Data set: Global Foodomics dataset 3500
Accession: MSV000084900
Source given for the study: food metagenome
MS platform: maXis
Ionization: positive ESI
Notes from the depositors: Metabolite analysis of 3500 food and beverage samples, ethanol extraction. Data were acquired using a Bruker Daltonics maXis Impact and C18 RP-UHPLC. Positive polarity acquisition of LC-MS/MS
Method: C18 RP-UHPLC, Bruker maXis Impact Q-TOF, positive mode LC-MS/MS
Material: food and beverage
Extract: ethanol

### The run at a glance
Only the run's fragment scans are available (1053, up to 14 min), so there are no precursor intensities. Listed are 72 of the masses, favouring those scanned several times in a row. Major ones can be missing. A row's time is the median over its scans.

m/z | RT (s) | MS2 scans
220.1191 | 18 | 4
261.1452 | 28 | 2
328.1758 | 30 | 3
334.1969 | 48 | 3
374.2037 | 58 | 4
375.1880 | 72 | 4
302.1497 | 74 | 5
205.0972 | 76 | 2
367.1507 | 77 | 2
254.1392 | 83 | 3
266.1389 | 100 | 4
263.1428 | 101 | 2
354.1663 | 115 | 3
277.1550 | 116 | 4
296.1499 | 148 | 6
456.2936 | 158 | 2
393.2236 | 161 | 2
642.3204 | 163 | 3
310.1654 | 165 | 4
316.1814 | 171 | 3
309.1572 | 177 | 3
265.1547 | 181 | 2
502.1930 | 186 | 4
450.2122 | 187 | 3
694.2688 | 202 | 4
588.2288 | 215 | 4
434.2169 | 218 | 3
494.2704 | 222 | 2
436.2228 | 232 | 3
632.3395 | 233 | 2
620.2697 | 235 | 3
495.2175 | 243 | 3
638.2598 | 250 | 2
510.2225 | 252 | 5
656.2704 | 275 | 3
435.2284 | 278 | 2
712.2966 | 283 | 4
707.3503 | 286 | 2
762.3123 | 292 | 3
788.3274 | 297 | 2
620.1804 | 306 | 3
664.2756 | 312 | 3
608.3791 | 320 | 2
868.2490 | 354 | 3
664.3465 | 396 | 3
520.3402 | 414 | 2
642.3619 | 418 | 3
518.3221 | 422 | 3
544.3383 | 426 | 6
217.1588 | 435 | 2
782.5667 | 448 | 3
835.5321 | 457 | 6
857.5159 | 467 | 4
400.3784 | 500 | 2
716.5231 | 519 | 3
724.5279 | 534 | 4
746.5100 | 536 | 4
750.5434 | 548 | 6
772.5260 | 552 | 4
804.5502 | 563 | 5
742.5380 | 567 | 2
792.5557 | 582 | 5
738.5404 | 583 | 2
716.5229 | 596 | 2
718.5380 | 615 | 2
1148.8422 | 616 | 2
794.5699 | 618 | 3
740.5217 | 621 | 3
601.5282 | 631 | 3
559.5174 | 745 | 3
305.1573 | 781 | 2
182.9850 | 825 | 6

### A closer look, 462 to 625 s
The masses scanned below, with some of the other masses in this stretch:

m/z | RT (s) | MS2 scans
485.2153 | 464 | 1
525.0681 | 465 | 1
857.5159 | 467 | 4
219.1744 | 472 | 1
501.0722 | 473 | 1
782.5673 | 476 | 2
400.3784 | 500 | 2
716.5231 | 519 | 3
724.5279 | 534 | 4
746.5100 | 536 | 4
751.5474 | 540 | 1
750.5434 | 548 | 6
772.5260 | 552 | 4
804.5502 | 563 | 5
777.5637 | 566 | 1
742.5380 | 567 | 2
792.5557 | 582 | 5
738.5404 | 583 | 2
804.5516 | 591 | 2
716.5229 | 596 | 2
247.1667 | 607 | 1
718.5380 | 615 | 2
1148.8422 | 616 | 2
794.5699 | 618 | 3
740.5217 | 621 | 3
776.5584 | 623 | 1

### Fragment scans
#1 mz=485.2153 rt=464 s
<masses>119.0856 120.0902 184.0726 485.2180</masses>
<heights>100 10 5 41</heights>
Ion formula probably C25H34NaO8+. Confidence 0.50.
Assigned peaks: 485.2180 C25H34NaO8+ precursor | 119.0856 C9H11+

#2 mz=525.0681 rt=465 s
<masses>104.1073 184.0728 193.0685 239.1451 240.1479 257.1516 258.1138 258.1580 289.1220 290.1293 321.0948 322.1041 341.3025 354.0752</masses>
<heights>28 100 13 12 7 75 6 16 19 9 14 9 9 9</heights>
Fragments with one fitting formula: 104.1073 C5H14NO+. Often a marker: 104.1073 (choline); isomers are possible.

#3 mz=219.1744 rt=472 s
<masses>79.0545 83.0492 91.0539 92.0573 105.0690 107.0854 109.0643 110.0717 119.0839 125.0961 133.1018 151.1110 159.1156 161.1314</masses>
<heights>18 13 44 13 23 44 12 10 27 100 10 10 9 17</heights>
Likely formula C15H22O ([M+H]+, ion C15H23O+). Confidence 0.86.
Assigned peaks: 151.1110 C10H15O+ | 133.1018 C10H13+ | 125.0961 C8H13O+ | 109.0643 C7H9O+ | 107.0854 C8H11+ | 105.0690 C8H9+ | 91.0539 C7H7+ | 83.0492 C5H7O+ | 79.0545 C6H7+
Ranked candidates for C15H22O [M+H]+: Curlone, C=C1C=CC(C(C)CC(=O)C=C(C)C)CC1 0.26 | something else 0.74

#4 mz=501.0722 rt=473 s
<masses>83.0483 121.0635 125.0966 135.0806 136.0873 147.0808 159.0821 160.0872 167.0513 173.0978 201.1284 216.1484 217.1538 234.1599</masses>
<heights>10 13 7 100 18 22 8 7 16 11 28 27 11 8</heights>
Fragments with one fitting formula: 160.0872 C9H10N3+, 135.0806 C9H11O+, 125.0966 C8H13O+.

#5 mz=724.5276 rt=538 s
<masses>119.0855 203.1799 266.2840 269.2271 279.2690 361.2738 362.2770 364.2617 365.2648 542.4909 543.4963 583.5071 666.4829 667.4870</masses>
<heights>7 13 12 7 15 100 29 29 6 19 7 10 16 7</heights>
Likely formula C41H74NO7P ([M+H]+, ion C41H75NO7P+). Confidence 0.99. Likely class: Glycerophospholipids.
Assigned peaks: 583.5071 C39H67O3+ | 364.2617 C18H39NO4P+ | 361.2738 C23H37O3+ | 279.2690 C19H35O+ | 269.2271 C20H29+ | 266.2840 C18H36N+ | 203.1799 C15H23+ | 119.0855 C9H11+

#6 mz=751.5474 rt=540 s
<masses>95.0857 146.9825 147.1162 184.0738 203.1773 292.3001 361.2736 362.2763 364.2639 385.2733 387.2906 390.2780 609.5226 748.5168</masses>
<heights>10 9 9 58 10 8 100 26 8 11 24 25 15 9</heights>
Ion formula C43H77NO7P+; adduct and structure open. Confidence 0.97. Likely class: Glycerophospholipids. What was isolated is the M+1 isotope of that ion.

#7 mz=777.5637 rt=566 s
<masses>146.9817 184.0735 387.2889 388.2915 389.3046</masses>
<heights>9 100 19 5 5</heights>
Ion formula probably C45H79NO7P+. Confidence 0.89. Likely class: Glycerophospholipids. What was isolated is the M+1 isotope of that ion.

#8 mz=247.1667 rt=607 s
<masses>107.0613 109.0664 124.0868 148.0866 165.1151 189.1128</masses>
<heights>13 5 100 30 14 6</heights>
Ion formula probably C12H19N6+. Confidence 0.74.
Assigned peaks: 189.1128 C10H13N4+ | 148.0866 C8H10N3+ | 124.0868 C6H10N3+ | 107.0613 C6H7N2+

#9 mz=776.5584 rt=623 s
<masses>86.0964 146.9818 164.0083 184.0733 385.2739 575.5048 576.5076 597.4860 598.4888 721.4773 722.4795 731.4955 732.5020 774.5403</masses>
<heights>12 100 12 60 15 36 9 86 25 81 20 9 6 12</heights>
Ion formula probably C45H79NO7P+.

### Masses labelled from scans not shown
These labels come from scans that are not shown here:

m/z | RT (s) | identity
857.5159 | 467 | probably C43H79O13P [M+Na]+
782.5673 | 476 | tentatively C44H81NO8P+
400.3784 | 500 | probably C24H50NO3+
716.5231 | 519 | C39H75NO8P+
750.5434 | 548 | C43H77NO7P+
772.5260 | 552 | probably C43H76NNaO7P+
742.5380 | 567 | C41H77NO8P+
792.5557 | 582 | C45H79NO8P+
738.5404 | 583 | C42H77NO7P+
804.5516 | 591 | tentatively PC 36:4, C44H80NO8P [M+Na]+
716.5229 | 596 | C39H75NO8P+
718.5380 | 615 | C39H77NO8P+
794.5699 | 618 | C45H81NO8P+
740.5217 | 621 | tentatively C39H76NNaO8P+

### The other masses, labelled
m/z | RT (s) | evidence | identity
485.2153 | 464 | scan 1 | tentatively C25H34NaO8+
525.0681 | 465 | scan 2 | unknown
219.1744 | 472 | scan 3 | probably C15H22O [M+H]+
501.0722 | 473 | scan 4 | unknown
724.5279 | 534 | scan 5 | probably C41H74NO7P [M+H]+
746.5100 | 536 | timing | probably [M+Na]+ of the molecule that gives 724.5279 (C41H74NO7P)
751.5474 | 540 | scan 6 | perhaps an isotope peak of C43H77NO7P+
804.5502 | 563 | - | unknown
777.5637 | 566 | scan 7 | perhaps an isotope peak of C45H79NO7P+
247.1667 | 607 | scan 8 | tentatively C12H19N6+
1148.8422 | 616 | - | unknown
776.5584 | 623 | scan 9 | tentatively C45H79NO7P+

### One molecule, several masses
- At 534 s, 2 masses probably come from one molecule, C41H74NO7P: 724.5279 [M+H]+ and 746.5100 [M+Na]+.